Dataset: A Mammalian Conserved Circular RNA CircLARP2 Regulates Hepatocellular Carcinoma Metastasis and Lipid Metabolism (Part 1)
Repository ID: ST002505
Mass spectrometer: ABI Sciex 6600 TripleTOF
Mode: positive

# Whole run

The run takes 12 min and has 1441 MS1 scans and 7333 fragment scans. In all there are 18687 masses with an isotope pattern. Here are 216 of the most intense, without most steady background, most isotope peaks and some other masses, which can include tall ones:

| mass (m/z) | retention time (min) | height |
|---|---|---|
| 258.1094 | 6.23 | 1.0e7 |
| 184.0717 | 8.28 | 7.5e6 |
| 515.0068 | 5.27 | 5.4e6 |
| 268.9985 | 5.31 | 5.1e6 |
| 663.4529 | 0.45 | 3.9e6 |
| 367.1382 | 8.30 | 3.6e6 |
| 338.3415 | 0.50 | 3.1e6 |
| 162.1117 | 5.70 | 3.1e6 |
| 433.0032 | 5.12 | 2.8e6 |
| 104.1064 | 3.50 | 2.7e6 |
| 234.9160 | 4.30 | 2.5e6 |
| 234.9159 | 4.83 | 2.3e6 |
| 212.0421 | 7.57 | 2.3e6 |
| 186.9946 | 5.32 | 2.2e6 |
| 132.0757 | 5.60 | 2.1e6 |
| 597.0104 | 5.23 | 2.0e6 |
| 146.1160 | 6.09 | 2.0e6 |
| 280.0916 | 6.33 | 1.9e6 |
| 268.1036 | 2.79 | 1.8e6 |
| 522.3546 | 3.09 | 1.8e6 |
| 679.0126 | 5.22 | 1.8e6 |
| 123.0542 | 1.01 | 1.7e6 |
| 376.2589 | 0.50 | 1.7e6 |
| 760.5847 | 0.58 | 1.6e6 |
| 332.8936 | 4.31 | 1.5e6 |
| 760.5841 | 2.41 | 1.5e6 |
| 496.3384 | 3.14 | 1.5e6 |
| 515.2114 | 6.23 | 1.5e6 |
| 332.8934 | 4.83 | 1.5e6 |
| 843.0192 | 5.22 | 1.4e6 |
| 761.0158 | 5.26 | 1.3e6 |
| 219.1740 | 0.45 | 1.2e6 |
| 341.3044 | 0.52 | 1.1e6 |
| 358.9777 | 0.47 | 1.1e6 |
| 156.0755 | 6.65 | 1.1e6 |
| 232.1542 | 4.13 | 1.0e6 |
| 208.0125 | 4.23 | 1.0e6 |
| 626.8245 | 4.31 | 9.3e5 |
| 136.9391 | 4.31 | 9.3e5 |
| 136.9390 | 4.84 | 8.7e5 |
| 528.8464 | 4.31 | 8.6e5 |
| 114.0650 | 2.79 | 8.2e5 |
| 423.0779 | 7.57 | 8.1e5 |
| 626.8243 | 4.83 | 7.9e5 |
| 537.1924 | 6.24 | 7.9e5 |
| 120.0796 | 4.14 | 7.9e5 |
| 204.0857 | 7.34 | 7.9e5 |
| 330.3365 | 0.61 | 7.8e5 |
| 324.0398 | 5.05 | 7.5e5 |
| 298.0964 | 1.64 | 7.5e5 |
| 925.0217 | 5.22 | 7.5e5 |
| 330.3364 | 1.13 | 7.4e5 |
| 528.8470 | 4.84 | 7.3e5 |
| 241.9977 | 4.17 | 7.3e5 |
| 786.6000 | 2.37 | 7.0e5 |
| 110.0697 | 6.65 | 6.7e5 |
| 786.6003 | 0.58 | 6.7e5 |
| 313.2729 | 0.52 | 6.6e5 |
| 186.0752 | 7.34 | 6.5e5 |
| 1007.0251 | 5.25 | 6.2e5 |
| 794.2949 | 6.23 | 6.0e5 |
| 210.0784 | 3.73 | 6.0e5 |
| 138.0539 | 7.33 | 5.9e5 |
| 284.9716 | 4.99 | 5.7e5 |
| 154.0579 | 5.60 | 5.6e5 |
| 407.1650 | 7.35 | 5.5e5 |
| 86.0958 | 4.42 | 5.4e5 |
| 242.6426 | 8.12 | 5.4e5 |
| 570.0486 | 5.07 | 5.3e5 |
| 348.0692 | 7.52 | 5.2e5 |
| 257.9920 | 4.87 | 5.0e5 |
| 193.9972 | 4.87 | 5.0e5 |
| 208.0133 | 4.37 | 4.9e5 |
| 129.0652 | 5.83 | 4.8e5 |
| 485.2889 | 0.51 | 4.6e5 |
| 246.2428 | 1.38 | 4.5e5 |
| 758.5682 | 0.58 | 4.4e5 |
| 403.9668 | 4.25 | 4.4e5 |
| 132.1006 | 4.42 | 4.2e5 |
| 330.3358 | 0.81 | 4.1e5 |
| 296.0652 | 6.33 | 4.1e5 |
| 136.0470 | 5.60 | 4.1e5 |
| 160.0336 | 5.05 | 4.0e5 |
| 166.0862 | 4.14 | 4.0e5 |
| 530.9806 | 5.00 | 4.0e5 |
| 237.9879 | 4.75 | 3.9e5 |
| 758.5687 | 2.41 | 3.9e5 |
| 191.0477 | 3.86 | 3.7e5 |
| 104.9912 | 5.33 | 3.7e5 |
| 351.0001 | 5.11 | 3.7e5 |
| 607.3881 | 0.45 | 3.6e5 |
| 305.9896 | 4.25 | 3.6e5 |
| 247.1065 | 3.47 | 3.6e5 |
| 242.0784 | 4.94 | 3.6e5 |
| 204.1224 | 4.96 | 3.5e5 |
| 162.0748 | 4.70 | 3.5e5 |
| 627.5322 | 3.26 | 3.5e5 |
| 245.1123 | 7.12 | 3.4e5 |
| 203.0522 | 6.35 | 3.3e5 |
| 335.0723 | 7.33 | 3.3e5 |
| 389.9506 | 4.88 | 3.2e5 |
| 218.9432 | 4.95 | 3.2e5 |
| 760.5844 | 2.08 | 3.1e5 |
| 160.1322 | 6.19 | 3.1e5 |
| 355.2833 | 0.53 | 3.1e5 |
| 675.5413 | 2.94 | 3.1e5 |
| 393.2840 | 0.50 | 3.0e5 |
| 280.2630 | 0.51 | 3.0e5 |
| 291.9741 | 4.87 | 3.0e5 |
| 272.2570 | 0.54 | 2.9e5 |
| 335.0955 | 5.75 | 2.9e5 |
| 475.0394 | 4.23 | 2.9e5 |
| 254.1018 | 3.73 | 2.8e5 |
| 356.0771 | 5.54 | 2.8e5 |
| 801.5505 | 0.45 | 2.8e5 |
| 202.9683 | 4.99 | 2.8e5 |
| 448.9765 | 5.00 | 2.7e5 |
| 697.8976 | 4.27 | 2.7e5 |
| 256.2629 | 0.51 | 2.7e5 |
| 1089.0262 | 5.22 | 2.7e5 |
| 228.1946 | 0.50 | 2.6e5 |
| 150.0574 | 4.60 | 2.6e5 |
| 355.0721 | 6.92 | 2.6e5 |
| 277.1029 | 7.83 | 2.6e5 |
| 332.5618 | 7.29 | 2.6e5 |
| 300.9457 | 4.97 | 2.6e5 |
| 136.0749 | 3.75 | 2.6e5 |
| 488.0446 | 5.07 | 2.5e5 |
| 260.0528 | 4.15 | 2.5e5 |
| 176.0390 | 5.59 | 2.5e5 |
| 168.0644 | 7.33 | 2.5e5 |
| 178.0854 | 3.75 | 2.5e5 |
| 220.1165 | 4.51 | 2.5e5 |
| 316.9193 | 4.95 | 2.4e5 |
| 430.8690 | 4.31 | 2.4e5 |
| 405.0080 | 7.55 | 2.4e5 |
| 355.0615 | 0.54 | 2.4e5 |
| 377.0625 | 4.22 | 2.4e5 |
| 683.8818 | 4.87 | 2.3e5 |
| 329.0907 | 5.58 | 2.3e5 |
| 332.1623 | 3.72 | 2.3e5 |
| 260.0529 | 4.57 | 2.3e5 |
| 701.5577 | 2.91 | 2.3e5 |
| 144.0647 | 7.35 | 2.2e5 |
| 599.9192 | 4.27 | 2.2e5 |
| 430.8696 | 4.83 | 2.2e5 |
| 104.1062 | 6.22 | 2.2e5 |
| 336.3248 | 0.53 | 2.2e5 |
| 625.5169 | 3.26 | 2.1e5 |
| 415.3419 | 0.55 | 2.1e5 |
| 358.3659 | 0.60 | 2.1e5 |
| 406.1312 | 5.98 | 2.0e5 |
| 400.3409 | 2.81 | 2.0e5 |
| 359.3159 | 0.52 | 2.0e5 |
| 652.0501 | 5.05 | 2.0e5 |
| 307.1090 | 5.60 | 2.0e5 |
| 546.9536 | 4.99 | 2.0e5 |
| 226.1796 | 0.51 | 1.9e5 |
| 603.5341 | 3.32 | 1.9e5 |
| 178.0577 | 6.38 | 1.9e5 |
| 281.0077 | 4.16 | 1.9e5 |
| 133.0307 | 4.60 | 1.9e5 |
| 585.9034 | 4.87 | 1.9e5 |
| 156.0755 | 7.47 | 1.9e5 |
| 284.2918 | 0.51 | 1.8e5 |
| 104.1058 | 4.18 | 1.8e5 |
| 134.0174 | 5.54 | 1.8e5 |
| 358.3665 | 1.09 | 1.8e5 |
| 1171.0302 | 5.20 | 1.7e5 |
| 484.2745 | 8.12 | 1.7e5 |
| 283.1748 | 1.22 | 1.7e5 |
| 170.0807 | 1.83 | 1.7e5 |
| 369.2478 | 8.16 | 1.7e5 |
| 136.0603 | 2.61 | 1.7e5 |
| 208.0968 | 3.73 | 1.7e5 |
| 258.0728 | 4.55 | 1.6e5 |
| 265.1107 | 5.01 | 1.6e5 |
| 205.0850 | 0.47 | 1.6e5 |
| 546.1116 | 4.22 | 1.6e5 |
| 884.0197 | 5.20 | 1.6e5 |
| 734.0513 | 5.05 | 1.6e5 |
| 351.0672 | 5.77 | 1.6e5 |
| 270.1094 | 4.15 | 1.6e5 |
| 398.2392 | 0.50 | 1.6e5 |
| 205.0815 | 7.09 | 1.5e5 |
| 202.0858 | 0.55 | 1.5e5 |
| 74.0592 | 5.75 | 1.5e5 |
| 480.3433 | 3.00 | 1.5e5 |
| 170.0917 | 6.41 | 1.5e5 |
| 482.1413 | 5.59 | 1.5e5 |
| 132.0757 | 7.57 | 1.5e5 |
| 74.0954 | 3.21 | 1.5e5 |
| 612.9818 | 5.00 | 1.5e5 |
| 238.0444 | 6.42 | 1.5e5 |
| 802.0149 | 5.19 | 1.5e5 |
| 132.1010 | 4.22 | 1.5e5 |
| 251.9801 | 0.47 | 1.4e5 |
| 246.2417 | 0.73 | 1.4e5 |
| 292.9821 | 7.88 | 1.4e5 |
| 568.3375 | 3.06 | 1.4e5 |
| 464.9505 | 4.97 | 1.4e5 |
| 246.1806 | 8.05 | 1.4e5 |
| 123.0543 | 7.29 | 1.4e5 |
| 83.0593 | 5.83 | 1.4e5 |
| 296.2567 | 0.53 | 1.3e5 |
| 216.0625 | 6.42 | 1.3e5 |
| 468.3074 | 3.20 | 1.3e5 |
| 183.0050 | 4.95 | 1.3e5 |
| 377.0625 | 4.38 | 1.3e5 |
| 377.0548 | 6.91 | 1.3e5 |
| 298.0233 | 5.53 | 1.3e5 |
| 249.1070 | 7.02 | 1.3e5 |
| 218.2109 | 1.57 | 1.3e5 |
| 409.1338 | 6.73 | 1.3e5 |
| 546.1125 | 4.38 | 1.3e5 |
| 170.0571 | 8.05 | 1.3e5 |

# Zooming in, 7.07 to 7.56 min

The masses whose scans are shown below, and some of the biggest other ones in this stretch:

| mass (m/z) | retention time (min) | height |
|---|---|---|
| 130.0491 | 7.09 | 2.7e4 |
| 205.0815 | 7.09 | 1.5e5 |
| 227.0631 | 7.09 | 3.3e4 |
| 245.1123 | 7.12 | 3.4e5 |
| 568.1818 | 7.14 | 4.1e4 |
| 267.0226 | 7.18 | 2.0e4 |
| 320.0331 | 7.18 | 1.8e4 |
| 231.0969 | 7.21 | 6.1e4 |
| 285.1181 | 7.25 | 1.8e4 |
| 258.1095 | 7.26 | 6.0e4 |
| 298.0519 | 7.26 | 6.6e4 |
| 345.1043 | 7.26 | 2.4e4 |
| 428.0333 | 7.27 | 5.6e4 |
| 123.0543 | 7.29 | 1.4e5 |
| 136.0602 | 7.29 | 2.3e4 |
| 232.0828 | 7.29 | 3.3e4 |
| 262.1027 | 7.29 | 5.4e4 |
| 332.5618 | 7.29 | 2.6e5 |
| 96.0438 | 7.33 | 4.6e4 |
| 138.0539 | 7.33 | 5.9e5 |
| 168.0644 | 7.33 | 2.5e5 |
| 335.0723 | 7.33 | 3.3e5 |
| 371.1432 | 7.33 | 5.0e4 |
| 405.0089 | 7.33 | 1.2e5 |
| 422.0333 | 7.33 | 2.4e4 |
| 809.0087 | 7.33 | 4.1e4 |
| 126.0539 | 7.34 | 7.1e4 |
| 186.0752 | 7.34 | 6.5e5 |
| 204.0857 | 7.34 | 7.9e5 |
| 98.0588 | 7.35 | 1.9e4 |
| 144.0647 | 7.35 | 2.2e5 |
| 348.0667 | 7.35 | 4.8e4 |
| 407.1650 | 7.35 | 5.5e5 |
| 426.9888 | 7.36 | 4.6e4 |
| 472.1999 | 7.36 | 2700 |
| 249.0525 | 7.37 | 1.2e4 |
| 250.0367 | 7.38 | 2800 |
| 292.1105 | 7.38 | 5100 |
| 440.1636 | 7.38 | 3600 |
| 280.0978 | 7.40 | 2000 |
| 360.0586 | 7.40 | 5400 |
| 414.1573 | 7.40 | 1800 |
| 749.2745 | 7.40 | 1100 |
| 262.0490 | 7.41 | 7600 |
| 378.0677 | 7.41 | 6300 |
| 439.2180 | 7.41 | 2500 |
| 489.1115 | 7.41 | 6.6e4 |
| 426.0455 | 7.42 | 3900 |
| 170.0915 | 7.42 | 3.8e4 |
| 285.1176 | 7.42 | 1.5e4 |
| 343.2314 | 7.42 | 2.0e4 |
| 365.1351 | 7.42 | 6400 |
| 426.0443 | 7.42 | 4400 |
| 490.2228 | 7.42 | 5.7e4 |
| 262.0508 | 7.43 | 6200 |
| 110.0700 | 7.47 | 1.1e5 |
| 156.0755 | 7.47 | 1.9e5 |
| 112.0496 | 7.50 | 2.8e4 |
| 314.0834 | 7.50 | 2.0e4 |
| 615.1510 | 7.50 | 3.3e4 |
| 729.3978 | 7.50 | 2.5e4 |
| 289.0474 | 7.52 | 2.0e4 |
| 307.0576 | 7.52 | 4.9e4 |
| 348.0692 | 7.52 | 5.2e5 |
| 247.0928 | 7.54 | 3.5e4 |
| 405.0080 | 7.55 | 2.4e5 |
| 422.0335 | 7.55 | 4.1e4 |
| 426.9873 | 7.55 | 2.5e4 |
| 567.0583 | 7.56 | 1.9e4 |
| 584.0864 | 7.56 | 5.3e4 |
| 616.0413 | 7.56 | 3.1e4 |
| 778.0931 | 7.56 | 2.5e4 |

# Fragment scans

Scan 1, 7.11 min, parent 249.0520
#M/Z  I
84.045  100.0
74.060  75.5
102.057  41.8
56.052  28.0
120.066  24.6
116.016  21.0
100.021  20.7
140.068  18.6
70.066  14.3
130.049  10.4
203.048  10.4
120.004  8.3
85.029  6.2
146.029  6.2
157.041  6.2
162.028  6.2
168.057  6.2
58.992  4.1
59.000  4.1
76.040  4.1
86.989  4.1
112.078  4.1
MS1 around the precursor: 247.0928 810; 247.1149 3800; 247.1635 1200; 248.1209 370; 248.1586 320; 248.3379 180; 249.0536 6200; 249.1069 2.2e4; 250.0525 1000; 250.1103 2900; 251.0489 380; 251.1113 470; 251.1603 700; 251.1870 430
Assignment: By mass alone: 85.029 C4H5O2+, 84.045 C4H6NO+, 74.060 C3H8NO+. Commonly read as 84.045 (glutamate or glutamine fragment), though other structures fit. The spectrum may be mixed.

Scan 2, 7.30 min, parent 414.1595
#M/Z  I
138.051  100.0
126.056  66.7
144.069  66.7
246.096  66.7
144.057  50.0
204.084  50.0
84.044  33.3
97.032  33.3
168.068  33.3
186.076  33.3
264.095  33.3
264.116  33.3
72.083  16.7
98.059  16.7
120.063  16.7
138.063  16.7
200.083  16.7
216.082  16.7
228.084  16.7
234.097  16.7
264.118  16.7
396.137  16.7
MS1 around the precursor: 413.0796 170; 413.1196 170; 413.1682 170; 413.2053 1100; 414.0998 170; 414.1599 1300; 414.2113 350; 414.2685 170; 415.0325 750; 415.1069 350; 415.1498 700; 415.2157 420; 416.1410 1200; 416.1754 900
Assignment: Precursor loses C6H12O6 to 234.097. By mass alone: 84.044 C4H6NO+. Commonly read as 84.044 (glutamate or glutamine fragment), though other structures fit.

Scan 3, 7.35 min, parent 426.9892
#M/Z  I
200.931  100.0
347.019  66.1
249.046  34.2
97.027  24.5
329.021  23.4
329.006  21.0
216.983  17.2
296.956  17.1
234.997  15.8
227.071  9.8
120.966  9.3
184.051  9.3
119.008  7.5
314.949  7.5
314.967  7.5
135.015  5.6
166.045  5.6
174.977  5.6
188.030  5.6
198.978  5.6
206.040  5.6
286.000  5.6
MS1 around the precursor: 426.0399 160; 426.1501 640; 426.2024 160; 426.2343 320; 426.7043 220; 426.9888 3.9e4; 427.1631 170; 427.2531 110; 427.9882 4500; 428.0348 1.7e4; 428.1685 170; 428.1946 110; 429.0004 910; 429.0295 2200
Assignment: [M+Na]+, C9H14N2O12P2, O=c1ccn(C2OC(COP(=O)(O)OP(=O)(O)O)C(O)C2O)c(=O)[nH]1, Uridine 5'-diphosphate [level 2]. Belongs to Pyrimidine nucleotides.
Peaks:
- 119.008: C2H3N2O4+
- 135.015: C4H4N2NaO2+
- 174.977: C3H5NaO5P+
- 296.956: C7H7O9P2+

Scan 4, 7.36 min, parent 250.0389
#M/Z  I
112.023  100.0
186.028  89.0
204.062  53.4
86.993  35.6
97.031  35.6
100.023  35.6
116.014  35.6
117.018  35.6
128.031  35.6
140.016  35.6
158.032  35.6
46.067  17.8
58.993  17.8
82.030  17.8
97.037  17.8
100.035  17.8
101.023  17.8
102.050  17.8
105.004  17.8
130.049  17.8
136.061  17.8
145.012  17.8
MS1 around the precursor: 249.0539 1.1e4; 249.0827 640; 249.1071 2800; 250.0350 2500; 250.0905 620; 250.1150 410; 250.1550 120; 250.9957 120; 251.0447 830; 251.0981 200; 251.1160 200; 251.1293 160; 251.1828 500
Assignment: Likely formula C8H11NO6S ([M+H]+, ion C8H12NO6S+). Class: Carboxylic acids and derivatives.
Peaks:
- 82.030: C4H4NO+
- 100.023: C4H6NS+
- 101.023: C4H5O3+
- 112.023: CH6NO5+
- 117.018: C4H5O4+
- 130.049: C5H8NO3+
- 136.061: C4H10NO4+
- 140.016: C6H6NOS+
- 145.012: C5H5O5+
Ranked candidates for C8H11NO6S [M+H]+:
- O=C(O)CCC(=O)C(=O)NC(CS)C(=O)O (in silico) (7%)
- O=C(CCC(=O)C(=O)O)NC(CS)C(=O)O (in silico) (4%)
- something else (89%)

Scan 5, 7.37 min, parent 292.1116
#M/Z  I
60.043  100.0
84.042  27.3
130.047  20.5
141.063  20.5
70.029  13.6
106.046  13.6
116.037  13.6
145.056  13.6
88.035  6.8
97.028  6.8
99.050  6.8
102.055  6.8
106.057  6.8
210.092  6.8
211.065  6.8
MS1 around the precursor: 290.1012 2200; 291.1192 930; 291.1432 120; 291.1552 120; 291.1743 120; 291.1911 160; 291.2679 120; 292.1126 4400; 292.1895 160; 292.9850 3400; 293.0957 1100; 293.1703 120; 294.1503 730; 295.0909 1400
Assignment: By mass alone: 102.055 C4H8NO2+, 70.029 C3H4NO+.

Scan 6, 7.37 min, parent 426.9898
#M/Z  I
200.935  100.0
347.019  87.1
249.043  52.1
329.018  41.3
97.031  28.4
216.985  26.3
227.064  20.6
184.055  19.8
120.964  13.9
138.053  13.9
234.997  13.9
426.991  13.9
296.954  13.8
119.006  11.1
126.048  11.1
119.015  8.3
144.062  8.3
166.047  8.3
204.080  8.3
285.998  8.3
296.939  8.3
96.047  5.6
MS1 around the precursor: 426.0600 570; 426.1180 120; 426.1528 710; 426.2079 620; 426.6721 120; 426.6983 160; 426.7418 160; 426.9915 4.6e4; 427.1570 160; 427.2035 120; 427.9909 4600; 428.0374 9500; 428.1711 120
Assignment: C9H14N2O12P2, [M+Na]+: Uridine 5'-diphosphate or an isomer (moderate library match). c1(=O)[nH]c(=O)ccn1C1OC(COP(=O)(O)OP(=O)(O)O)C(O)C1O. Class: Pyrimidine nucleotides.
Peaks:
- 166.047: C6H9NNaO3+
- 200.935: C2H3O7P2+
- 426.991: C9H14N2NaO12P2+ precursor

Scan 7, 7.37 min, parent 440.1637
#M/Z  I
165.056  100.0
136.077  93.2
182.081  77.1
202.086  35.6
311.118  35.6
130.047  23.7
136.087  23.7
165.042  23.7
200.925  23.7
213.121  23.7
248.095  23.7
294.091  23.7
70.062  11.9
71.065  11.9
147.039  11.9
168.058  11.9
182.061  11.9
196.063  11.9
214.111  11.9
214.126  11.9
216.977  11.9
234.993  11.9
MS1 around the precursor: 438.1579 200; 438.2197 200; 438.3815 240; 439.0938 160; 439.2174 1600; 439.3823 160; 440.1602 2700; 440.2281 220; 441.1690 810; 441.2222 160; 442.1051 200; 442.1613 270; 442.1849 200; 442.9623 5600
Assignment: Likely formula C19H25N3O9 ([M+H]+, ion C19H26N3O9+). Class: Carboxylic acids and derivatives.
Peaks:
- 136.087: C7H10N3+
- 147.039: C4H7N2O4+
- 182.061: C12H8NO+
- 182.081: C9H12NO3+
- 202.086: C12H12NO2+
- 213.121: C10H17N2O3+
- 294.091: C9H16N3O8+
Ranked candidates for C19H25N3O9 [M+H]+:
- NC(CCC(=O)NC(CCC(=O)O)C(=O)NC(Cc1ccc(O)cc1)C(=O)O)C(=O)O (in silico) (9%)
- Glu-Glu-Tyr, NC(CCC(=O)O)C(=O)NC(CCC(=O)O)C(=O)NC(Cc1ccc(O)cc1)C(=O)O (7%)
- NC(CCC(=O)NC(CCC(=O)NC(Cc1ccc(O)cc1)C(=O)O)C(=O)O)C(=O)O (in silico) (7%)
- something else (77%)

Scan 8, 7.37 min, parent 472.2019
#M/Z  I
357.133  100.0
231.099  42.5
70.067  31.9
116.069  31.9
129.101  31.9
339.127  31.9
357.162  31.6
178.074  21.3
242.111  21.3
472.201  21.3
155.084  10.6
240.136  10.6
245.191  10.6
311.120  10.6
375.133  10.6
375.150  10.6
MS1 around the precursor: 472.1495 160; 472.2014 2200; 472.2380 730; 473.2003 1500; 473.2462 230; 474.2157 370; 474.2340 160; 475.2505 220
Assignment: Ion formula probably C19H30N5O9+. This spectrum alone may not be enough to confirm it.
Peaks:
- 231.099: C9H15N2O5+
- 311.120: C9H19N4O8+
- 375.150: C14H23N4O8+
- 472.201: C19H30N5O9+ precursor

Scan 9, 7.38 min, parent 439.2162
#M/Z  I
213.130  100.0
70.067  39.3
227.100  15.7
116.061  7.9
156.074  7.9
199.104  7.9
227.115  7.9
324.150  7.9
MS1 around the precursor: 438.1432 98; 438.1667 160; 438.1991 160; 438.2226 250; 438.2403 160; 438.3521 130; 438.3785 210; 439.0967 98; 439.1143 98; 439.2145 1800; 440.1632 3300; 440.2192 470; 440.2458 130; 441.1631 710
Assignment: Ion formula probably C20H31N4O7+. A better scan would help confirm this. Some main peaks are unassigned, so the spectrum may be mixed.

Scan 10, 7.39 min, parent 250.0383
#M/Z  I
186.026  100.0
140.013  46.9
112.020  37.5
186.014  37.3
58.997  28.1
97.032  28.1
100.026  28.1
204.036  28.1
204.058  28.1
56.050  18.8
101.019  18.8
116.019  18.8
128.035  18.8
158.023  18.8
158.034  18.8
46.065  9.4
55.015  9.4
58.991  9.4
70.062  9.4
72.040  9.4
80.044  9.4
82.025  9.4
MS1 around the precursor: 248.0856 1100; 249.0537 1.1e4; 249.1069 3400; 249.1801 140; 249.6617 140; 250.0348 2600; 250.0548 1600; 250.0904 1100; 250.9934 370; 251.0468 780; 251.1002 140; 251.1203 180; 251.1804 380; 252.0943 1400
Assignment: Ion formula probably C8H12NO6S+. Some main peaks are unassigned, so the spectrum may be mixed.

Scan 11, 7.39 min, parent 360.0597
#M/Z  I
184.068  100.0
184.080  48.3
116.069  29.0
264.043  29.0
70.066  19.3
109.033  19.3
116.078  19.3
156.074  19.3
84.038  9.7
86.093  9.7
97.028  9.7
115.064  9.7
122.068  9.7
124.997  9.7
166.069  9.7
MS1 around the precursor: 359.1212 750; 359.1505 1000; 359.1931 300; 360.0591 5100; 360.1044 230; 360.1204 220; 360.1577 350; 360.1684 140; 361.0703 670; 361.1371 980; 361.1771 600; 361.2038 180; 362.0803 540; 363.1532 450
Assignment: By mass alone: 70.066 C4H8N+. Commonly read as 70.066 (proline immonium), though other structures fit.

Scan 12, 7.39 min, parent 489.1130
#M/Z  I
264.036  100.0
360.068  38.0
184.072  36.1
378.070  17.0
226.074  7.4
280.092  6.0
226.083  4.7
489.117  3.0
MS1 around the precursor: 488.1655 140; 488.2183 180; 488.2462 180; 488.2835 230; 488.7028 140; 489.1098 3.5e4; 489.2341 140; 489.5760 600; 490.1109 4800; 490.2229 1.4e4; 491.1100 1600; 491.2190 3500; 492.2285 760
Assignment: [M]+, C14H27N4O11P2, C[N+](C)(C)CCOP(=O)(O)OP(=O)(O)OCC1OC(n2ccc(N)nc2=O)C(O)C1O, Citicoline [level 2]. (Pyrimidine nucleotides)

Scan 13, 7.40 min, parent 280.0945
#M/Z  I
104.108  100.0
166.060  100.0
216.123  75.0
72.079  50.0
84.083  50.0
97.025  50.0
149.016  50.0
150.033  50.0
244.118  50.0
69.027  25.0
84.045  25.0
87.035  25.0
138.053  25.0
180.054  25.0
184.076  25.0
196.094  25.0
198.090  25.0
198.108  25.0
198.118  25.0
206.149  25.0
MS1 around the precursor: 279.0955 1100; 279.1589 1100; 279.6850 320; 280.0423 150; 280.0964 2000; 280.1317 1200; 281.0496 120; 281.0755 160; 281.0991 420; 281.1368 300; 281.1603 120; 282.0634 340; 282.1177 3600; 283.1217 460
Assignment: Precursor loses HCl to 244.118. By mass alone: 84.045 C4H6NO+, 72.079 C4H10N+. Commonly read as 84.045 (glutamate or glutamine fragment), though other structures fit.

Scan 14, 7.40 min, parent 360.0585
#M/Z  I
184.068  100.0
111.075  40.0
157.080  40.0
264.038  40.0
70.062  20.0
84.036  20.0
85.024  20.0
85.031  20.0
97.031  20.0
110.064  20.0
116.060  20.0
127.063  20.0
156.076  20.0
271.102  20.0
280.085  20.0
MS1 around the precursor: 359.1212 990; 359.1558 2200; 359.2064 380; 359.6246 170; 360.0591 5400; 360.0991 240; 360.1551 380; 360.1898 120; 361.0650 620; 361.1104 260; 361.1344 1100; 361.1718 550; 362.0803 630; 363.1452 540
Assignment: No annotation.

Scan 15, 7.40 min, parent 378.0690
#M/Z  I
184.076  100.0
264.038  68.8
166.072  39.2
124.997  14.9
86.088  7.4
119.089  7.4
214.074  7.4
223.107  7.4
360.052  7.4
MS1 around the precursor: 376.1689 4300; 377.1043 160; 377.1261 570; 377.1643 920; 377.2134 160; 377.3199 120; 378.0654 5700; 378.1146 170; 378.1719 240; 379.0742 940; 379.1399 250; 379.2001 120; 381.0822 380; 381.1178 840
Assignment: Appears at about the same time as scan 12, which has this ion among its fragments, so it may be a piece formed before the scan. From this scan alone: Tentative formulas, best first: C12H17N3O9P+ 0.79. If right, neutral C12H16N3O9P, [M+H]+. If C12H17N3O9P+: fragments: 264.038 C7H11N3O6P+, 223.107 C11H15N2O3+, 184.076 C12H10NO+, 124.997 C4HN2O3+.

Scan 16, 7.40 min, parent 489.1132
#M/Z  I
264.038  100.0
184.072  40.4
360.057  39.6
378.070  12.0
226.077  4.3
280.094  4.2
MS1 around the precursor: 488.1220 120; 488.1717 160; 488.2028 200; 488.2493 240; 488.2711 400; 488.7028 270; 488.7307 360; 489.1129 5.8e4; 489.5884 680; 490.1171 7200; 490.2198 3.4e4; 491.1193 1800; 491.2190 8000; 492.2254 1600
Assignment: Putatively Citicoline (C14H26N4O11P2, [M+H]+): C[N+](C)(C)CCOP(=O)([O-])OP(=O)(O)OCC1OC(n2ccc(N)nc2=O)C(O)C1O. Class: Nucleosides, nucleotides, and analogues > Pyrimidine nucleotides.

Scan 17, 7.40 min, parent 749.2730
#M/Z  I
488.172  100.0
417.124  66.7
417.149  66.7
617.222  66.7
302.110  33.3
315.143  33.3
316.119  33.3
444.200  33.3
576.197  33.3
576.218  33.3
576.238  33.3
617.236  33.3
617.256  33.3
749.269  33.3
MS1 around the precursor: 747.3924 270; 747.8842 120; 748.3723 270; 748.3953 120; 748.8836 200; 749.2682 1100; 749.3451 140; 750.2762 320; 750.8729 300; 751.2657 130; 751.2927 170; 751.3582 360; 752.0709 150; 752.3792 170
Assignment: Likely formula C28H48N2O21 ([M+H]+, ion C28H49N2O21+). A better scan would help confirm this.
Peaks:
- 302.110: C9H20NO10+
- 315.143: C15H23O7+
- 316.119: C17H18NO5+
- 417.124: C14H25O14+
- 417.149: C17H25N2O10+
- 576.197: C17H38NO20+
- 576.218: C21H38NO17+
- 617.236: C23H41N2O17+

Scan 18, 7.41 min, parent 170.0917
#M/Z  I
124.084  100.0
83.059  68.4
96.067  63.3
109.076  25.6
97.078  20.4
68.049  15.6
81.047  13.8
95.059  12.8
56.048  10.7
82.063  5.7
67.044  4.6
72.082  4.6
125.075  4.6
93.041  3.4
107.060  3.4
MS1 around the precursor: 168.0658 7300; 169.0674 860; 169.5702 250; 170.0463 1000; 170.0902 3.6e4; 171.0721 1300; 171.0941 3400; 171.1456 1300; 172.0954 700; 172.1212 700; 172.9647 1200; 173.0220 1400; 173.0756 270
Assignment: Ion formula probably C7H12N3O2+. This spectrum alone may not be enough to confirm it.
Peaks:
- 68.049: C4H6N+
- 72.082: C4H10N+
- 83.059: C4H7N2+
- 95.059: C5H7N2+
- 109.076: C6H9N2+

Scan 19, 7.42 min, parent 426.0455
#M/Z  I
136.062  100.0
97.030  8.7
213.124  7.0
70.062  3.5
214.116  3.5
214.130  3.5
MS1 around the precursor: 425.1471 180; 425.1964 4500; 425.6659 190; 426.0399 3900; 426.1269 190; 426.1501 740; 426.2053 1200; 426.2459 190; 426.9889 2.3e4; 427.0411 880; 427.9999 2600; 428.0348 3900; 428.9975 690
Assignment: Likely formula C11H16N5O9PS ([M+H]+, ion C11H17N5O9PS+).
Peaks:
- 97.030: C5H5O2+
- 213.124: C10H17N2O3+
Ranked candidates for C11H16N5O9PS [M+H]+:
- CS(=O)(=O)OP(=O)(O)OCC1OC(n2cnc3c(N)ncnc32)C(O)C1O (in silico) (19%)
- Nc1ncnc2c1ncn2C1OC(COP(=O)(O)CS(=O)(=O)O)C(O)C1O (4%)
- something else (77%)

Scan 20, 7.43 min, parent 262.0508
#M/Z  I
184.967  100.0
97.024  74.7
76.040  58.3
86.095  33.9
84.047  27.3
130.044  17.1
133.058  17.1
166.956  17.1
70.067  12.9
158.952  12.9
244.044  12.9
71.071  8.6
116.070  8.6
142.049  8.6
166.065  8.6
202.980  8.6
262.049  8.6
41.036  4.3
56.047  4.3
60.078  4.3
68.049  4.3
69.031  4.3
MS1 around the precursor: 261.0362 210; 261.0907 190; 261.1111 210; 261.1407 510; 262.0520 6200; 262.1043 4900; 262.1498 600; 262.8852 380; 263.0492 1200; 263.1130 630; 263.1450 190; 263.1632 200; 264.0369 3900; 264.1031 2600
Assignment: By mass alone: 116.070 C5H10NO2+, 76.040 C2H6NO2+.

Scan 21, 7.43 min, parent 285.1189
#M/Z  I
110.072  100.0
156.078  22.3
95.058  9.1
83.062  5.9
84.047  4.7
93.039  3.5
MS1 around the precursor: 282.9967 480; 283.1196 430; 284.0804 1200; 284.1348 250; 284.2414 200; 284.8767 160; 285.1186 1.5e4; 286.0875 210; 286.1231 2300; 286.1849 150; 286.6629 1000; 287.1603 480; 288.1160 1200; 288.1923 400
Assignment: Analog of N-Acetylhistidine (CC(=O)NC(Cc1cnc[nH]1)C(=O)O); mass difference +87.0320, +C3H5NO2. Formula C11H16N4O5, [M+H]+. The formula is firmer than the structure.
Peaks:
- 83.062: C4H7N2+
- 110.072: C5H8N3+
- 156.078: C6H10N3O2+

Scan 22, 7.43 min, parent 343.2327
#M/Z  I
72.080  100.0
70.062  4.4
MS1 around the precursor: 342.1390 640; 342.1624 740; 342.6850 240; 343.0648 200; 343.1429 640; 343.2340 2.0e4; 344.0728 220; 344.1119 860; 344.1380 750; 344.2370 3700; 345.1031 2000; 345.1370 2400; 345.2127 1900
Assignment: Ion formula probably C16H31N4O4+. This spectrum alone may not be enough to confirm it.
Peaks:
- 72.080: C4H10N+
Ranked candidates for C16H30N4O4 [M+H]+:
- Lys-Val-Pro, CC(C)C(NC(=O)C(N)CCCCN)C(=O)N1CCCC1C(=O)O (42%)
- something else (58%)

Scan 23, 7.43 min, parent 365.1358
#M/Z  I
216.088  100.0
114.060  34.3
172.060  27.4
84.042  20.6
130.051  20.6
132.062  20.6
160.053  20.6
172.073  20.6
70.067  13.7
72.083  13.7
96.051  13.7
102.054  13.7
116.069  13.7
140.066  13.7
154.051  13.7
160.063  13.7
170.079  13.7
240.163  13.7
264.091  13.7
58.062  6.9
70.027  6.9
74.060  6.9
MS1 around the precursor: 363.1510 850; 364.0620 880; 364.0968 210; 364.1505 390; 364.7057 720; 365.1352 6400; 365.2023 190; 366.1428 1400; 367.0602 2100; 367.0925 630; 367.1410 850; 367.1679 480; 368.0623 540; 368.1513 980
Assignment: By mass alone: 102.054 C4H8NO2+, 74.060 C3H8NO+.

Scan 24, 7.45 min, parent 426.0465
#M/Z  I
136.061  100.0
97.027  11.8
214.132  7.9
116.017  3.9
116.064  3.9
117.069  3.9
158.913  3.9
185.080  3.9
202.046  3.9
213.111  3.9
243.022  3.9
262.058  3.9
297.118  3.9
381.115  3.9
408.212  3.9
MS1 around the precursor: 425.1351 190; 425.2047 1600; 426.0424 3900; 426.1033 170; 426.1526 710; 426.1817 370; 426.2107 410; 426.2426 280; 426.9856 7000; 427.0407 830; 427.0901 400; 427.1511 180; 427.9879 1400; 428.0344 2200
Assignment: Likely formula C11H16N5O9PS ([M+H]+, ion C11H17N5O9PS+). A better scan would help confirm this.
Ranked candidates for C11H16N5O9PS [M+H]+:
- CS(=O)(=O)OP(=O)(O)OCC1OC(n2cnc3c(N)ncnc32)C(O)C1O (in silico) (14%)
- Nc1ncnc2c1ncn2C1OC(COP(=O)(O)CS(=O)(=O)O)C(O)C1O (3%)
- something else (83%)

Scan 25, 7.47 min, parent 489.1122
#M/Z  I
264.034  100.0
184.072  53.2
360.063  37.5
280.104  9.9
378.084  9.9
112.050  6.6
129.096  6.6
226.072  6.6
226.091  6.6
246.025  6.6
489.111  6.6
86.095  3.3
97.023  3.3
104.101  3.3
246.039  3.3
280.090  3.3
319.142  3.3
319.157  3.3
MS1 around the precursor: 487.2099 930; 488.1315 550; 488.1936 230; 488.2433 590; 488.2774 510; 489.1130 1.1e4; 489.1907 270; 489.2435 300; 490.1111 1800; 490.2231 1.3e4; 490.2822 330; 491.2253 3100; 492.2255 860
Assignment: Composition C14H27N4O11P2+; not identified further. Class: Pyrimidine nucleotides. A better scan would help confirm this.
Peaks:
- 112.050: C4H6N3O+
- 378.084: C9H22N3O9P2+
- 489.111: C14H27N4O11P2+ precursor

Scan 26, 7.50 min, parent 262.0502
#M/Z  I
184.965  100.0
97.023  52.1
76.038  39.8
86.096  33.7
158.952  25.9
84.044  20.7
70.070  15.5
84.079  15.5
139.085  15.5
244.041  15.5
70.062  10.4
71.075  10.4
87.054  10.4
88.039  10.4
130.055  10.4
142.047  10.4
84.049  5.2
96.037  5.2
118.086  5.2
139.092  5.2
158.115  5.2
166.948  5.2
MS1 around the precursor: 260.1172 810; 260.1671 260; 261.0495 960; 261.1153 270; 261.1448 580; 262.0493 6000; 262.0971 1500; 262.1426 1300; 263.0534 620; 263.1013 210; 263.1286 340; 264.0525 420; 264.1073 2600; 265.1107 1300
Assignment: Precursor loses H2O to 244.041. By mass alone: 88.039 C3H6NO2+, 87.054 C3H7N2O+, 84.044 C4H6NO+, 76.038 C2H6NO2+. Commonly read as 84.044 (glutamate or glutamine fragment), though other structures fit.

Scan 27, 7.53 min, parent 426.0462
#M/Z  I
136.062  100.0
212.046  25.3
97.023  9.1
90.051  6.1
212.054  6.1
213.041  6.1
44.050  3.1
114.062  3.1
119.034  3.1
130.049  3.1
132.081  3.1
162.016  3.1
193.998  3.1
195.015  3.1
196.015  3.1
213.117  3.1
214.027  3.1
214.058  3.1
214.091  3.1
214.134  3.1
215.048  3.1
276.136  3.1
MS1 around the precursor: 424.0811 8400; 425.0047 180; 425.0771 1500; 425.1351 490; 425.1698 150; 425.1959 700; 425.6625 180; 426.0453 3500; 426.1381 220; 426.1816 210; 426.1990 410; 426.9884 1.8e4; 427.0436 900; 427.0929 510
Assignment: Likely formula C11H16N5O9PS ([M+H]+, ion C11H17N5O9PS+). A better scan would help confirm this.
Ranked candidates for C11H16N5O9PS [M+H]+:
- CS(=O)(=O)OP(=O)(O)OCC1OC(n2cnc3c(N)ncnc32)C(O)C1O (in silico) (14%)
- Nc1ncnc2c1ncn2C1OC(COP(=O)(O)CS(=O)(=O)O)C(O)C1O (3%)
- something else (83%)

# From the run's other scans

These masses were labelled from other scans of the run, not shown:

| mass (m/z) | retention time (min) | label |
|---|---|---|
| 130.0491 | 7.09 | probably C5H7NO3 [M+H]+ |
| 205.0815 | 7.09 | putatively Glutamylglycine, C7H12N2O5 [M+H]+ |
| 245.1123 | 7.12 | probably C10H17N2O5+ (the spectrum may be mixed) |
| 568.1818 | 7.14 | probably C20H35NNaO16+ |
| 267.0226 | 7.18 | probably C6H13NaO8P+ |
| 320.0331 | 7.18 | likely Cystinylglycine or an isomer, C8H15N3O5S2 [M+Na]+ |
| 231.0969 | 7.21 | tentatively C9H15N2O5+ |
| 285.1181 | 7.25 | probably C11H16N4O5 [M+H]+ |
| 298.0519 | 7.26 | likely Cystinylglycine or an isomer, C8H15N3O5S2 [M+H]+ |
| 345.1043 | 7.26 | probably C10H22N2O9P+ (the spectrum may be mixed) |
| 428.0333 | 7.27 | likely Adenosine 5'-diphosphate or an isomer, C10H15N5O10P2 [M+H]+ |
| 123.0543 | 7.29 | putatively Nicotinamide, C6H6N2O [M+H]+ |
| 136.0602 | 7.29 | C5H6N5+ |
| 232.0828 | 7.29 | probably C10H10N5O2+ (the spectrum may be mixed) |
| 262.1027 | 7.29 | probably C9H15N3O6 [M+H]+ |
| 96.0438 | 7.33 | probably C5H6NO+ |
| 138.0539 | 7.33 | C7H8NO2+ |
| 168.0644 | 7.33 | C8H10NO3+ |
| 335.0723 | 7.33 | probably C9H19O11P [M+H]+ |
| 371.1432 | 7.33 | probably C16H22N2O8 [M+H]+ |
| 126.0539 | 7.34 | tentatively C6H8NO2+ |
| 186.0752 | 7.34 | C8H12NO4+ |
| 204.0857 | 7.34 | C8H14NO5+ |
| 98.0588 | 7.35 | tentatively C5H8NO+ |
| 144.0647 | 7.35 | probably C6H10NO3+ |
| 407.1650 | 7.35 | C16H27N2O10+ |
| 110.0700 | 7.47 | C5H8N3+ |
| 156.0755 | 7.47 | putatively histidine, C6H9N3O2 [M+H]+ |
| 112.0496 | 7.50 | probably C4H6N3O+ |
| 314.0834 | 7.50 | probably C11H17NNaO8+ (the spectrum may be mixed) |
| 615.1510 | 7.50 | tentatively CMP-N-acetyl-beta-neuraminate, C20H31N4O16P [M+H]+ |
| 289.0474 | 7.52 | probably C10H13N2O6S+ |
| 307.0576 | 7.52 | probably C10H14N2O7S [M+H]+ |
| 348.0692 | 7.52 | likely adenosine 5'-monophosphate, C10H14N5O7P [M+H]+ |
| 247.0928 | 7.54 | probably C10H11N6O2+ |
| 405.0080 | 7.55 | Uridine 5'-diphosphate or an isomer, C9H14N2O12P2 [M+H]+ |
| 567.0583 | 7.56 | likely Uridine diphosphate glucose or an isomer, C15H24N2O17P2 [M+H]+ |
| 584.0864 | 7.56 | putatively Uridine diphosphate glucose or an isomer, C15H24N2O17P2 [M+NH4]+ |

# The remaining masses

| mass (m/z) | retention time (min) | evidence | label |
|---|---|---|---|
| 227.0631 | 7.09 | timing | probably [M+Na]+ of the molecule that gives 205.0815 (putatively Glutamylglycine) |
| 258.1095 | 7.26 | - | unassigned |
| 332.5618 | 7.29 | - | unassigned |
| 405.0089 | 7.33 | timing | probably [M+H]+ of the molecule that gives 426.9888 (putatively Uridine 5'-diphosphate) |
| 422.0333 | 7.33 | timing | probably [M+NH4]+ of the molecule that gives 426.9888 (putatively Uridine 5'-diphosphate) |
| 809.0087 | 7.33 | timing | probably [2M+H]+ of the molecule that gives 426.9888 (putatively Uridine 5'-diphosphate) |
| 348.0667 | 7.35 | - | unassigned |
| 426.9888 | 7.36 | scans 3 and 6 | putatively Uridine 5'-diphosphate, C9H14N2O12P2 [M+Na]+ |
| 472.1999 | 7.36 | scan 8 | tentatively C19H30N5O9+ |
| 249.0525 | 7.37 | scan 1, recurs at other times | unassigned (perhaps background, or a peak's tail) |
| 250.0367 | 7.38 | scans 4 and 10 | probably C8H11NO6S [M+H]+ |
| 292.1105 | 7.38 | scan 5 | unassigned |
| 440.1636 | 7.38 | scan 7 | probably C19H25N3O9 [M+H]+ |
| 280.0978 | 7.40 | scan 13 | unassigned |
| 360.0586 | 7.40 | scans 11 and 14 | unassigned |
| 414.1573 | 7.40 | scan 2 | unassigned |
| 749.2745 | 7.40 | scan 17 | probably C28H48N2O21 [M+H]+ |
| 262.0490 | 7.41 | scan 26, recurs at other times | unassigned (perhaps background, or a peak's tail) |
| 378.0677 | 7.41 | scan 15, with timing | probably an in-source fragment of the molecule that gives 489.1115 (putatively Citicoline) |
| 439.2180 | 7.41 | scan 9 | tentatively C20H31N4O7+ (the spectrum may be mixed) |
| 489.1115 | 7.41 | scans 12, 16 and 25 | putatively Citicoline, C14H27N4O11P2 [M]+ |
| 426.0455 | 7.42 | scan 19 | probably C11H16N5O9PS [M+H]+ |
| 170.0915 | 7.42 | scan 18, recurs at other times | tentatively C7H12N3O2+ (perhaps background, or a peak's tail) |
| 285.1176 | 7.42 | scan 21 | probably C11H16N4O5 [M+H]+ |
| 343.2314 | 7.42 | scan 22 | tentatively C16H31N4O4+ |
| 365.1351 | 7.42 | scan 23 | unassigned |
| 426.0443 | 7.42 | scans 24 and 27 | probably C11H16N5O9PS [M+H]+ |
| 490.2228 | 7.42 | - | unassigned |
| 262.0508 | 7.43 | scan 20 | unassigned |
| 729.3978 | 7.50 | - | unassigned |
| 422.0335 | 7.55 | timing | probably [M+NH4]+ of the molecule that gives 405.0080 (Uridine 5'-diphosphate or an isomer) |
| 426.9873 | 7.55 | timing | probably [M+Na]+ of the molecule that gives 405.0080 (Uridine 5'-diphosphate or an isomer) |
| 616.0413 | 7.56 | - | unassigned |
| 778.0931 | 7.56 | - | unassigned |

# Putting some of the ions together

- At 7.09 min, 2 masses probably come from one molecule, putatively Glutamylglycine (C7H12N2O5): 205.0815 [M+H]+ and 227.0631 [M+Na]+.
- At 7.36 min, 4 masses probably come from one molecule, putatively Uridine 5'-diphosphate (C9H14N2O12P2): 426.9888 [M+Na]+, 405.0089 [M+H]+, 422.0333 [M+NH4]+ and 809.0087 [2M+H]+.
- At 7.41 min, 2 masses probably come from one molecule, putatively Citicoline (C14H27N4O11P2): 489.1115 [M]+ and 378.0677 fragment.
- At 7.55 min, 3 masses probably come from one molecule, Uridine 5'-diphosphate or an isomer (C9H14N2O12P2): 405.0080 [M+H]+, 426.9873 [M+Na]+ and 422.0335 [M+NH4]+.